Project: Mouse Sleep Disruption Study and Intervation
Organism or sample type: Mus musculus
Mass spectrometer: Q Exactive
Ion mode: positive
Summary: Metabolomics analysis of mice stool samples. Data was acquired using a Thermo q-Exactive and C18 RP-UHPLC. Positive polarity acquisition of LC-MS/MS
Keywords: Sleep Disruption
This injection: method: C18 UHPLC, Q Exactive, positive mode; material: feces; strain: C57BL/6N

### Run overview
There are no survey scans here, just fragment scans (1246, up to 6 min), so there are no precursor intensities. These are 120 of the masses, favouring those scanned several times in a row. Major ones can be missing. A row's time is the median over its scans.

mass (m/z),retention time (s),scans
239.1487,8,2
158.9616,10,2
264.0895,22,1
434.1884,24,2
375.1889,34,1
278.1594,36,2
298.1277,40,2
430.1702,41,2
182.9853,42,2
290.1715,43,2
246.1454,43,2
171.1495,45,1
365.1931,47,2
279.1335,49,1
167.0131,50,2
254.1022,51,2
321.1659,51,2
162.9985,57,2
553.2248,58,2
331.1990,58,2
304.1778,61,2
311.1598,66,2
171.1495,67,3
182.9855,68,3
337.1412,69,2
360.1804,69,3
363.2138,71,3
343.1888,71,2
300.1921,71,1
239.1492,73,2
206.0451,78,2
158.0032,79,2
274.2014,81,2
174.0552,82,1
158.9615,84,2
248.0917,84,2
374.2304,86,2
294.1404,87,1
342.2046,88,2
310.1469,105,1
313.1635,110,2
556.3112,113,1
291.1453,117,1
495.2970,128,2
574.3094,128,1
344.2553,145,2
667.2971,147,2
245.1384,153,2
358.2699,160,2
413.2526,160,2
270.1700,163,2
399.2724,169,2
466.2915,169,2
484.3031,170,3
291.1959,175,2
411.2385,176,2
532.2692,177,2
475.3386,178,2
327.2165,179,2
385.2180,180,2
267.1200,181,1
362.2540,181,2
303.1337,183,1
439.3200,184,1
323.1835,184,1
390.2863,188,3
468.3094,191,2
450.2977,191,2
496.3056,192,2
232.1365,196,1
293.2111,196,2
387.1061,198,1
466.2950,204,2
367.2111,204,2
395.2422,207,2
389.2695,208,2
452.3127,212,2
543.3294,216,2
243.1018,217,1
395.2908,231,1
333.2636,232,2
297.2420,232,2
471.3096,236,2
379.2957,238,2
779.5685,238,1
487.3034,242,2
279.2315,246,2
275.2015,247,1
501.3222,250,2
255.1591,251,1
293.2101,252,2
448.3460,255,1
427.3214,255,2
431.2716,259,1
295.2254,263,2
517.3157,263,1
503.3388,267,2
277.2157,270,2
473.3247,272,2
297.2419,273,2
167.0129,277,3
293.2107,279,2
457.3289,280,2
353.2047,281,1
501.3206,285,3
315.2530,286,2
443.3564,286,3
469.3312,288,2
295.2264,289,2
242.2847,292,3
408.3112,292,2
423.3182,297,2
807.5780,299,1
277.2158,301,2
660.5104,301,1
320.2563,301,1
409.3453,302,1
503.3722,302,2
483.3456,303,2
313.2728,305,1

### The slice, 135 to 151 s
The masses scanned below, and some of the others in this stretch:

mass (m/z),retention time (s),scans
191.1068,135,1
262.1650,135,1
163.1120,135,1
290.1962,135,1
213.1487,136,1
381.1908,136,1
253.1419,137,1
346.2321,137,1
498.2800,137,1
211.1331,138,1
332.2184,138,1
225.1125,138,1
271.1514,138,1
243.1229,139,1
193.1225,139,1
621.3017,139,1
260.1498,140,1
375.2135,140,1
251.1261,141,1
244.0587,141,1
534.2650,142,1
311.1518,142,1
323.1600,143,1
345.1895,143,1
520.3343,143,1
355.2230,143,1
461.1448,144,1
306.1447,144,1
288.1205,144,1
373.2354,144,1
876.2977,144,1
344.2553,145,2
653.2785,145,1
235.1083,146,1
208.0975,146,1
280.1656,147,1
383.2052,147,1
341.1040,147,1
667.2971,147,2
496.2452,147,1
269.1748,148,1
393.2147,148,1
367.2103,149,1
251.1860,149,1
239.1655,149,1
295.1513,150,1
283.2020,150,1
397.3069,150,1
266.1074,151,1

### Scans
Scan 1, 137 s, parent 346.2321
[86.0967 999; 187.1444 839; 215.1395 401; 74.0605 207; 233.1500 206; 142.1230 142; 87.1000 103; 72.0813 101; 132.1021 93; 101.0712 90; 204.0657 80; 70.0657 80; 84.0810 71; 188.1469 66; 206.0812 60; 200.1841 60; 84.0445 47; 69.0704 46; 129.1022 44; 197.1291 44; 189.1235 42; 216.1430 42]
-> C16H32N3O5+; most likely C16H31N3O5 as [M+H]+. No structure assigned. Class: Polypeptides.
Candidates for C16H31N3O5 [M+H]+, with the chance of each:
- Thr-Ile-Ile, CCC(C)C(NC(=O)C(NC(=O)C(N)C(C)O)C(C)CC)C(=O)O, p=13%
- Thr-Ile-Leu, CCC(C)C(NC(=O)C(N)C(C)O)C(=O)NC(CC(C)C)C(=O)O, p=7%
- Thr-Leu-Ile, CCC(C)C(NC(=O)C(CC(C)C)NC(=O)C(N)C(C)O)C(=O)O, p=5%
- something else, p=75%
Peak assignments:
- 69.0704 C5H9+
- 70.0657 C4H8N+
- 72.0813 C4H10N+
- 74.0605 C3H8NO+
- 84.0445 C4H6NO+
- 84.0810 C5H10N+
- 86.0967 C5H12N+
- 101.0712 C4H9N2O+
- 129.1022 C6H13N2O+
- 132.1021 C6H14NO2+
- 142.1230 C8H16NO+
- 187.1444 C9H19N2O2+
- 189.1235 C8H17N2O3+
- 197.1291 C10H17N2O2+
- 215.1395 C10H19N2O3+
- 233.1500 C10H21N2O4+

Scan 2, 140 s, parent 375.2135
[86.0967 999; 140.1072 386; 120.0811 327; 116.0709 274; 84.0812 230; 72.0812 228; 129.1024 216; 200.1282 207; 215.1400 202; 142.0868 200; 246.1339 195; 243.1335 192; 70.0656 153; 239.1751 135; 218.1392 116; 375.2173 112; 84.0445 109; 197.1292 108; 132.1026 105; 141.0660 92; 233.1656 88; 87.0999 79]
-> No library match. Tentative formulas, best first: C17H31N2O7+ 0.76. Top candidate: [M+H]+ of C17H30N2O7. If C17H31N2O7+: peaks explained: 246.1339 C11H20NO5+, 243.1335 C11H19N2O4+, 239.1751 C13H23N2O2+, 233.1656 C14H21N2O+, 218.1392 C10H20NO4+, 215.1400 C10H19N2O3+, 200.1282 C10H18NO3+, 197.1292 C10H17N2O2+, 142.0868 C7H12NO2+, 141.0660 C6H9N2O2+, 140.1072 C8H14NO+, 132.1026 C6H14NO2+, 129.1024 C6H13N2O+, 120.0811 C8H10N+, 116.0709 C5H10NO2+, 86.0967 C5H12N+, 84.0812 C5H10N+, 84.0445 C4H6NO+, 72.0812 C4H10N+, 70.0656 C4H8N+.

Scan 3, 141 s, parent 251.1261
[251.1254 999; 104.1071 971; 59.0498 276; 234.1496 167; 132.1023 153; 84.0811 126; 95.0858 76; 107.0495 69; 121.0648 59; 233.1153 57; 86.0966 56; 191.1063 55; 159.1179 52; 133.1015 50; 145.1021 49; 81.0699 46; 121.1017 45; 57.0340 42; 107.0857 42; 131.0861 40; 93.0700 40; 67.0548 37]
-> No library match. No confident formula. By mass alone: 133.1015 C10H13+, 104.1071 C5H14NO+, 95.0858 C7H11+, 86.0966 C5H12N+, 84.0811 C5H10N+, 59.0498 C3H7O+. Possible markers: 104.1071 (choline).

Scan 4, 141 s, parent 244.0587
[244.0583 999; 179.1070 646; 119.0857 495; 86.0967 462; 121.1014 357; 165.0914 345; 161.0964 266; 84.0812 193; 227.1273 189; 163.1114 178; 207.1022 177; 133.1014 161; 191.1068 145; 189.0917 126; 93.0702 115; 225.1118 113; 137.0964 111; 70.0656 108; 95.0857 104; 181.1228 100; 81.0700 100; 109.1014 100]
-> Ion formula probably C11H11NNaO4+. Another ion of the same compound would help confirm this. Much of the strong signal is not assigned to this ion.

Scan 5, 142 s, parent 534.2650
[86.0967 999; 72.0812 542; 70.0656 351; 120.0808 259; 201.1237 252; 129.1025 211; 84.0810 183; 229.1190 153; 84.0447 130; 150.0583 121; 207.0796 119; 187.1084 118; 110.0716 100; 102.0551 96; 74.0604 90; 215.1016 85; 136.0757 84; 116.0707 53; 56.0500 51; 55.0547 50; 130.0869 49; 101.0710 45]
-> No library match. No confident formula. By mass alone: 120.0808 C8H10N+, 116.0707 C5H10NO2+, 102.0551 C4H8NO2+, 86.0967 C5H12N+, 84.0810 C5H10N+, 84.0447 C4H6NO+, 74.0604 C3H8NO+, 72.0812 C4H10N+, 70.0656 C4H8N+, 56.0500 C3H6N+. Possible markers: 120.0808 (phenylalanine immonium), 86.0967 (leucine or isoleucine immonium), 84.0810 (lysine or pipecolate immonium).

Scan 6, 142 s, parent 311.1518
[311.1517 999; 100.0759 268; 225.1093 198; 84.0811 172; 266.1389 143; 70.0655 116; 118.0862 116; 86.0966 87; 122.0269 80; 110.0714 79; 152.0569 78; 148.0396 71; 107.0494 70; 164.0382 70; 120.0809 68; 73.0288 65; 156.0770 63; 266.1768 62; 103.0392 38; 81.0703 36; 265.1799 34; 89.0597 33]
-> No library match. No confident formula. By mass alone: 120.0809 C8H10N+, 118.0862 C5H12NO2+, 103.0392 C4H7O3+, 89.0597 C4H9O2+, 86.0966 C5H12N+, 84.0811 C5H10N+, 81.0703 C6H9+, 73.0288 C3H5O2+, 70.0655 C4H8N+. Possible markers: 120.0809 (phenylalanine immonium), 86.0966 (leucine or isoleucine immonium), 84.0811 (lysine or pipecolate immonium).

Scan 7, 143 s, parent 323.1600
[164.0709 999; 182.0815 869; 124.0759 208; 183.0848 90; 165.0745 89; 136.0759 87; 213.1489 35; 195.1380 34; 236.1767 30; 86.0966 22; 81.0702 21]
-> Ion formula probably C16H23N2O5+.
Peak assignments:
- 124.0759 C7H10NO+
- 136.0759 C8H10NO+
- 164.0709 C9H10NO2+
- 182.0815 C9H12NO3+

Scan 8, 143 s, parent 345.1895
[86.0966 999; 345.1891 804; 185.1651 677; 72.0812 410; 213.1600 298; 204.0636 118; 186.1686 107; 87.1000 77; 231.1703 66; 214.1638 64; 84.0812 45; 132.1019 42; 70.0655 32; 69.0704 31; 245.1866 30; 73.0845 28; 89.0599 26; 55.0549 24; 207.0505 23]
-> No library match. No confident formula. By mass alone: 86.0966 C5H12N+, 72.0812 C4H10N+. Possible markers: 86.0966 (leucine or isoleucine immonium).

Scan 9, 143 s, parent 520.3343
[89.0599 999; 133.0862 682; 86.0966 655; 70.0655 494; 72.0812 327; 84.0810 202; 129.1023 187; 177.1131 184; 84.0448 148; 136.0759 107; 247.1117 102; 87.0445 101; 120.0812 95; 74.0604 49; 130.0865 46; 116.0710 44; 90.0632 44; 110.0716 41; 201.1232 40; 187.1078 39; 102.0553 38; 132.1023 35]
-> Ion formula probably C22H50NO12+. Class: Organooxygen compounds.
Peak assignments:
- 87.0445 C4H7O2+
- 89.0599 C4H9O2+
- 133.0862 C6H13O3+
- 177.1131 C8H17O4+
- 247.1117 C18H15O+

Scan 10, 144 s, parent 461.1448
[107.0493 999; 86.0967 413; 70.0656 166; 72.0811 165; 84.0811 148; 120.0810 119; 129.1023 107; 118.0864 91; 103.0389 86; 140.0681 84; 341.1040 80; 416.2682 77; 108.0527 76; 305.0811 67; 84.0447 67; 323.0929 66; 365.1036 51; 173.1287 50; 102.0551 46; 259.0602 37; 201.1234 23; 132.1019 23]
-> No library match. No confident formula. By mass alone: 120.0810 C8H10N+, 118.0864 C5H12NO2+, 103.0389 C4H7O3+, 86.0967 C5H12N+, 84.0811 C5H10N+, 84.0447 C4H6NO+, 72.0811 C4H10N+, 70.0656 C4H8N+. Possible markers: 86.0967 (leucine or isoleucine immonium), 70.0656 (proline immonium).

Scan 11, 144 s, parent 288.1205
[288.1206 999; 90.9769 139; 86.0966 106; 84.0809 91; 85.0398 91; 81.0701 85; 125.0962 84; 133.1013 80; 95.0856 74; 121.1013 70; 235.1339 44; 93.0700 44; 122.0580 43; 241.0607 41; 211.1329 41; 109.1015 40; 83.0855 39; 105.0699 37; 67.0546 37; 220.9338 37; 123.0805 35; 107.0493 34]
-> Ion formula probably C14H19NNaO4+.
Peak assignments:
- 67.0546 C5H7+
- 81.0701 C6H9+
- 83.0855 C6H11+
- 84.0809 C5H10N+
- 86.0966 C5H12N+
- 93.0700 C7H9+
- 95.0856 C7H11+
- 105.0699 C8H9+
- 107.0493 C7H7O+
- 109.1015 C8H13+
- 122.0580 C5H9NNaO+
- 123.0805 C8H11O+
- 125.0962 C8H13O+
- 133.1013 C10H13+
- 211.1329 C12H19O3+ (C2NNaO lost)
- 235.1339 C14H19O3+ (NNaO lost)
- 288.1206 C14H19NNaO4+ (precursor)

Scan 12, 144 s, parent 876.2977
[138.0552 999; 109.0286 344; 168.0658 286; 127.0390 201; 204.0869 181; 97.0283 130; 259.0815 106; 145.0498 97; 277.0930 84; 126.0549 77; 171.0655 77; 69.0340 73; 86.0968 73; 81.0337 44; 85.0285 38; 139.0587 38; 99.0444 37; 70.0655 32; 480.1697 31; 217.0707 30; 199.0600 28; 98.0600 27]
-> Ion formula probably C34H54NO25+.
Peak assignments:
- 69.0340 C4H5O+
- 81.0337 C5H5O+
- 86.0968 C5H12N+
- 97.0283 C5H5O2+
- 109.0286 C6H5O2+
- 126.0549 C6H8NO2+
- 127.0390 C6H7O3+
- 138.0552 C7H8NO2+
- 145.0498 C6H9O4+
- 168.0658 C8H10NO3+
- 171.0655 C8H11O4+
- 204.0869 C8H14NO5+
- 259.0815 C11H15O7+
- 277.0930 C11H17O8+

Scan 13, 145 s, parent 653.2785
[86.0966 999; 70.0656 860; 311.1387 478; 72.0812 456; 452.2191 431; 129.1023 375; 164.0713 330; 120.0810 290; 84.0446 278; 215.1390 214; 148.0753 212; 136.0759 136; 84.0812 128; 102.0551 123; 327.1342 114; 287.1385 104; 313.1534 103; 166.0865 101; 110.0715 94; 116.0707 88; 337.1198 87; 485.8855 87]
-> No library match. Tentative formulas, best first: C27H45N2O16+ 0.13. By mass alone: 120.0810 C8H10N+, 116.0707 C5H10NO2+, 102.0551 C4H8NO2+, 86.0966 C5H12N+, 84.0812 C5H10N+, 84.0446 C4H6NO+, 72.0812 C4H10N+, 70.0656 C4H8N+. Possible markers: 120.0810 (phenylalanine immonium), 86.0966 (leucine or isoleucine immonium), 84.0446 (glutamate or glutamine fragment).

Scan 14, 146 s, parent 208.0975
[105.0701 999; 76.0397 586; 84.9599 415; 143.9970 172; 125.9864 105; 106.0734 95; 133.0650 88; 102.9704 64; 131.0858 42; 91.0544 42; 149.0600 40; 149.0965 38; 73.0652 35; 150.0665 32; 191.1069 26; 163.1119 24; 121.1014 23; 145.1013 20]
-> Likely Phenylpropionylglycine, O=C(O)CNC(=O)CCc1ccccc1 (C11H13NO3, [M+H]+). Class: Carboxylic acids and derivatives.
Candidates for C11H13NO3 [M+H]+, with the chance of each:
- Phenylpropionylglycine, O=C(O)CNC(=O)CCc1ccccc1, p=71%
- something else, p=29%
Peak assignments:
- 76.0397 C2H6NO2+
- 91.0544 C7H7+ benzyl/tropylium
- 105.0701 C8H9+ (*CCc1ccccc1)
- 131.0858 C10H11+ (CH3NO3 lost)
- 133.0650 C9H9O+ (*C(=O)CCc1ccccc1)
- 149.0600 C9H9O2+ (C2H5NO lost)

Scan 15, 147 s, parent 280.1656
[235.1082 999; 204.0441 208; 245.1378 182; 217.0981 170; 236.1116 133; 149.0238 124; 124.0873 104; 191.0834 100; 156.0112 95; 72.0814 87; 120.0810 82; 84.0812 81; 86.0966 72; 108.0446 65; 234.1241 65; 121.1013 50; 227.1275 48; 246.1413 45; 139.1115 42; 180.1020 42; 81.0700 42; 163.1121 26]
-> Ion formula probably C14H22N3O3+.
Peak assignments:
- 72.0814 C4H10N+
- 81.0700 C6H9+
- 84.0812 C5H10N+
- 86.0966 C5H12N+
- 108.0446 C6H6NO+
- 120.0810 C8H10N+
- 124.0873 C6H10N3+
- 139.1115 C9H15O+
- 149.0238 C8H5O3+
- 180.1020 C10H14NO2+
- 217.0981 C12H13N2O2+
- 234.1241 C12H16N3O2+ (C2H6O lost)
- 235.1082 C12H15N2O3+ (C2H7N lost)

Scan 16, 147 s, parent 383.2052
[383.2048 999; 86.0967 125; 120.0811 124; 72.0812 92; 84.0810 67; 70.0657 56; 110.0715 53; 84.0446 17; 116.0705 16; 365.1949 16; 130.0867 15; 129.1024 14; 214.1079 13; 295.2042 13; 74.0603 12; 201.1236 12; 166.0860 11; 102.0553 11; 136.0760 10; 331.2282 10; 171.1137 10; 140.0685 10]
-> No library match. Tentative formulas, best first: C14H32N4O6P+ 0.19. Mass differences fit H2O to 365.1949. By mass alone: 120.0811 C8H10N+, 116.0705 C5H10NO2+, 102.0553 C4H8NO2+, 86.0967 C5H12N+, 84.0810 C5H10N+, 84.0446 C4H6NO+, 74.0603 C3H8NO+, 72.0812 C4H10N+, 70.0657 C4H8N+. Possible markers: 120.0811 (phenylalanine immonium), 86.0967 (leucine or isoleucine immonium), 84.0810 (lysine or pipecolate immonium).

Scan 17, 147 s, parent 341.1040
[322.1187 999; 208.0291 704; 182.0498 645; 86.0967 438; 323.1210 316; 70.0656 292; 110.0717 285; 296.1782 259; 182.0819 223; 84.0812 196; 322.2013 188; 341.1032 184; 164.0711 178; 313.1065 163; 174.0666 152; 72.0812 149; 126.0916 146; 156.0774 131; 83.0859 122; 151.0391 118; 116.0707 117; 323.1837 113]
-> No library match. No confident formula. By mass alone: 116.0707 C5H10NO2+, 86.0967 C5H12N+, 84.0812 C5H10N+, 83.0859 C6H11+, 72.0812 C4H10N+, 70.0656 C4H8N+. Possible markers: 86.0967 (leucine or isoleucine immonium), 84.0812 (lysine or pipecolate immonium), 70.0656 (proline immonium).

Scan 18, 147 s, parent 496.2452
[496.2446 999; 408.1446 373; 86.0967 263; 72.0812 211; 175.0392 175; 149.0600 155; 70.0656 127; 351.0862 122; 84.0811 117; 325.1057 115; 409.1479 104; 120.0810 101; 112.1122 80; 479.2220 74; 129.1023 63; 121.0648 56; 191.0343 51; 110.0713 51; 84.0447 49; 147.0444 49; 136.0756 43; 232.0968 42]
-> Ion formula probably C27H34N3O6+.
Candidates for C27H33N3O6 [M+H]+, with the chance of each:
- COc1c2ccc(c1OC)Oc1cc(ccc1O)C=CC(=O)NCCCNCCCCNC(=O)C=C2, p=9%
- COc1cc2cc(OC)c1C=CC(=O)NCCCCNCCCNC(=O)C=Cc1ccc(O)c(c1)O2, p=5%
- COc1cc2ccc1Oc1cc(cc(OC)c1O)C=CC(=O)NCCCCNCCCNC(=O)C=C2 (in silico), p=4%
- something else, p=82%
Peak assignments:
- 70.0656 C4H8N+
- 72.0812 C4H10N+
- 84.0447 C4H6NO+
- 84.0811 C5H10N+
- 86.0967 C5H12N+
- 110.0713 C5H8N3+
- 112.1122 C7H14N+
- 120.0810 C8H10N+
- 121.0648 C8H9O+
- 129.1023 C6H13N2O+
- 136.0756 C8H10NO+
- 147.0444 C9H7O2+
- 149.0600 C9H9O2+
- 175.0392 C10H7O3+
- 191.0343 C10H7O4+
- 232.0968 C13H14NO3+
- 351.0862 C20H15O6+
- 408.1446 C23H22NO6+ (C4H12N2 lost)
- 496.2446 C27H34N3O6+ (precursor)

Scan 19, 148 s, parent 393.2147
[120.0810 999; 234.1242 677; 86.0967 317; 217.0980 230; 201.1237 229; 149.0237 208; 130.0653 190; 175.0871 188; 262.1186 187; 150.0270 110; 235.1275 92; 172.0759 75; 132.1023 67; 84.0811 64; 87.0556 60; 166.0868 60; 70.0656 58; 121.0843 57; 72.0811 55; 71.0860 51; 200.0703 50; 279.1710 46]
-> [M+H]+ of C19H28N4O5; a weak lead is Asn-Phe-Leu, CC(C)CC(NC(=O)C(Cc1ccccc1)NC(=O)C(N)CC(N)=O)C(=O)O or something close to it. Class: Polypeptides.
Candidates for C19H28N4O5 [M+H]+, with the chance of each:
- Asn-Phe-Leu, CC(C)CC(NC(=O)C(Cc1ccccc1)NC(=O)C(N)CC(N)=O)C(=O)O, p=32%
- Asn-Phe-Ile, CCC(C)C(NC(=O)C(Cc1ccccc1)NC(=O)C(N)CC(N)=O)C(=O)O, p=9%
- something else, p=59%
Peak assignments:
- 70.0656 C4H8N+
- 71.0860 C5H11+
- 72.0811 C4H10N+
- 84.0811 C5H10N+
- 86.0967 C5H12N+
- 87.0556 C3H7N2O+
- 120.0810 C8H10N+
- 130.0653 C9H8N+
- 132.1023 C6H14NO2+
- 149.0237 C8H5O3+
- 166.0868 C9H12NO2+
- 172.0759 C11H10NO+
- 175.0871 C10H11N2O+
- 200.0703 C12H10NO2+
- 201.1237 C9H17N2O3+
- 217.0980 C12H13N2O2+
- 234.1242 C12H16N3O2+
- 262.1186 C13H16N3O3+
- 279.1710 C15H23N2O3+

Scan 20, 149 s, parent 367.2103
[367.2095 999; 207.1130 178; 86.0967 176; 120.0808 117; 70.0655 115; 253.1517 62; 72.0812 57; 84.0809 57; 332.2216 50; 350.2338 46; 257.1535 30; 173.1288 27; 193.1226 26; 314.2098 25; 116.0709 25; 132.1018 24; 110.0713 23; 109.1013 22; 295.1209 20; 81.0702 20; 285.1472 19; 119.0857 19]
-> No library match. No confident formula. By mass alone: 120.0808 C8H10N+, 119.0857 C9H11+, 116.0709 C5H10NO2+, 109.1013 C8H13+, 86.0967 C5H12N+, 84.0809 C5H10N+, 81.0702 C6H9+, 72.0812 C4H10N+, 70.0655 C4H8N+. Possible markers: 120.0808 (phenylalanine immonium), 86.0967 (leucine or isoleucine immonium), 84.0809 (lysine or pipecolate immonium).

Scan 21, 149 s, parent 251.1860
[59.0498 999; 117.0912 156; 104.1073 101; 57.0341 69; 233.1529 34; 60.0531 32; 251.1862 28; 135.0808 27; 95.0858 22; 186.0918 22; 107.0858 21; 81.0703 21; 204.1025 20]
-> [M+H]+ of C12H26O5; best candidate, uncertain: Tetrapropylene glycol, CC(O)COC(C)COC(C)COC(C)CO. Class: Organooxygen compounds.
Candidates for C12H26O5 [M+H]+, with the chance of each:
- Tetrapropylene glycol, CC(O)COC(C)COC(C)COC(C)CO, p=51%
- CC(O)COCC(C)OC(C)COCC(C)O, p=7%
- 1-[2-[2-(2-hydroxypropoxy)propoxy]propoxy]propan-2-ol, CC(O)COCC(C)OCC(C)OCC(C)O, p=6%
- 3-[3-[3-(3-hydroxypropoxy)propoxy]propoxy]propan-1-ol, OCCCOCCCOCCCOCCCO, p=4%
- something else, p=32%
Peak assignments:
- 57.0341 C3H5O+
- 59.0498 C3H7O+
- 117.0912 C6H13O2+
- 251.1862 C12H27O5+ (precursor)

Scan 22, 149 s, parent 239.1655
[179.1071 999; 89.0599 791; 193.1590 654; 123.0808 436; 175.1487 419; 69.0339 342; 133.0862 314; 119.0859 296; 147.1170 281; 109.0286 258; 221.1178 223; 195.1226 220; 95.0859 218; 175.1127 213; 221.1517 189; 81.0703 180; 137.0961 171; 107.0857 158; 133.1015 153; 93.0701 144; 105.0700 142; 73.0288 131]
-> C14H23O3+; most likely C14H22O3 as [M+H]+. No structure assigned.
Peak assignments:
- 69.0339 C4H5O+
- 73.0288 C3H5O2+
- 81.0703 C6H9+
- 93.0701 C7H9+
- 95.0859 C7H11+
- 105.0700 C8H9+
- 107.0857 C8H11+
- 109.0286 C6H5O2+
- 119.0859 C9H11+
- 123.0808 C8H11O+
- 133.1015 C10H13+
- 137.0961 C9H13O+
- 147.1170 C11H15+ (C3H8O3 lost)
- 175.1127 C12H15O+
- 175.1487 C13H19+ (CH2O2 + H2O lost)
- 179.1071 C11H15O2+ (C3H8O lost)
- 193.1590 C13H21O+ (CH2O2 lost)

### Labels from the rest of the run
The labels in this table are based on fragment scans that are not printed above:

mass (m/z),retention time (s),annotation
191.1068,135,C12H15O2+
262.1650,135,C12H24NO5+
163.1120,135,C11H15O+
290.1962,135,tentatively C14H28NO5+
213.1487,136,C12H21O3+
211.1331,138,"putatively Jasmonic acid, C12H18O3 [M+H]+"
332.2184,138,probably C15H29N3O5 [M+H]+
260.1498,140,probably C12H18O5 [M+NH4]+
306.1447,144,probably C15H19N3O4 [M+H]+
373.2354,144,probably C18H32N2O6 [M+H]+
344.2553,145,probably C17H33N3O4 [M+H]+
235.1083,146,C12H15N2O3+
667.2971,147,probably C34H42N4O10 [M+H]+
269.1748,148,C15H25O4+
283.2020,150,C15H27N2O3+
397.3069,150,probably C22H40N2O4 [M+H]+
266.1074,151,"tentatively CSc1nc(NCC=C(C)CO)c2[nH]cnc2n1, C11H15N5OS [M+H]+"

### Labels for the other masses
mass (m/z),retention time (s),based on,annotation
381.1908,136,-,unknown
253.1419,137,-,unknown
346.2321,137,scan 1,probably C16H31N3O5 [M+H]+
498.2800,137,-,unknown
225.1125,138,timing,probably [M+H-H2O]+ of the molecule that gives 260.1498 (C12H18O5)
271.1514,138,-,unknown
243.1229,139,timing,probably [M+H]+ of the molecule that gives 260.1498 (C12H18O5)
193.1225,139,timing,probably [M+H-H2O]+ of the molecule that gives 211.1331 (putatively Jasmonic acid)
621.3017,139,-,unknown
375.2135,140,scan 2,unknown
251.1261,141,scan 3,unknown
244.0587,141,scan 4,tentatively C11H11NNaO4+ (the spectrum may be mixed)
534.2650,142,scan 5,unknown
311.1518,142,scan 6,unknown
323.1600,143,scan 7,tentatively C16H23N2O5+
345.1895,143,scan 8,unknown
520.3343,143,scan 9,tentatively C22H50NO12+
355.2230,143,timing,probably [M+H-H2O]+ of the molecule that gives 373.2354 (C18H32N2O6)
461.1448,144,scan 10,unknown
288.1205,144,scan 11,tentatively C14H19NNaO4+
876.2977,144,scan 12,tentatively C34H54NO25+
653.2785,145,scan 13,unknown
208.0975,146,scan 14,"likely Phenylpropionylglycine, C11H13NO3 [M+H]+"
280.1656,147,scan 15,tentatively C14H22N3O3+
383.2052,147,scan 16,unknown
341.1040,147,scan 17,unknown
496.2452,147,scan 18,tentatively C27H34N3O6+
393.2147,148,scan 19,"tentatively Asn-Phe-Leu or an isomer, C19H28N4O5 [M+H]+"
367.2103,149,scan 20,unknown
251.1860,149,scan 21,"tentatively Tetrapropylene glycol, C12H26O5 [M+H]+, usually a lab contaminant"
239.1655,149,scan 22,probably C14H22O3 [M+H]+
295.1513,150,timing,"probably [M+2Na-H]+ of the molecule that gives 251.1860 (tentatively Tetrapropylene glycol), usually a lab contaminant"

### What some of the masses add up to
- At 138 s, 2 masses probably come from one molecule, putatively Jasmonic acid (C12H18O3): 211.1331 [M+H]+ and 193.1225 [M+H-H2O]+.
- At 140 s, 3 masses probably come from one molecule, C12H18O5: 260.1498 [M+NH4]+, 243.1229 [M+H]+ and 225.1125 [M+H-H2O]+.
- At 144 s, 2 masses probably come from one molecule, C18H32N2O6: 373.2354 [M+H]+ and 355.2230 [M+H-H2O]+.
- At 149 s, 2 masses probably come from one molecule, tentatively Tetrapropylene glycol (C12H26O5), usually a lab contaminant: 251.1860 [M+H]+ and 295.1513 [M+2Na-H]+.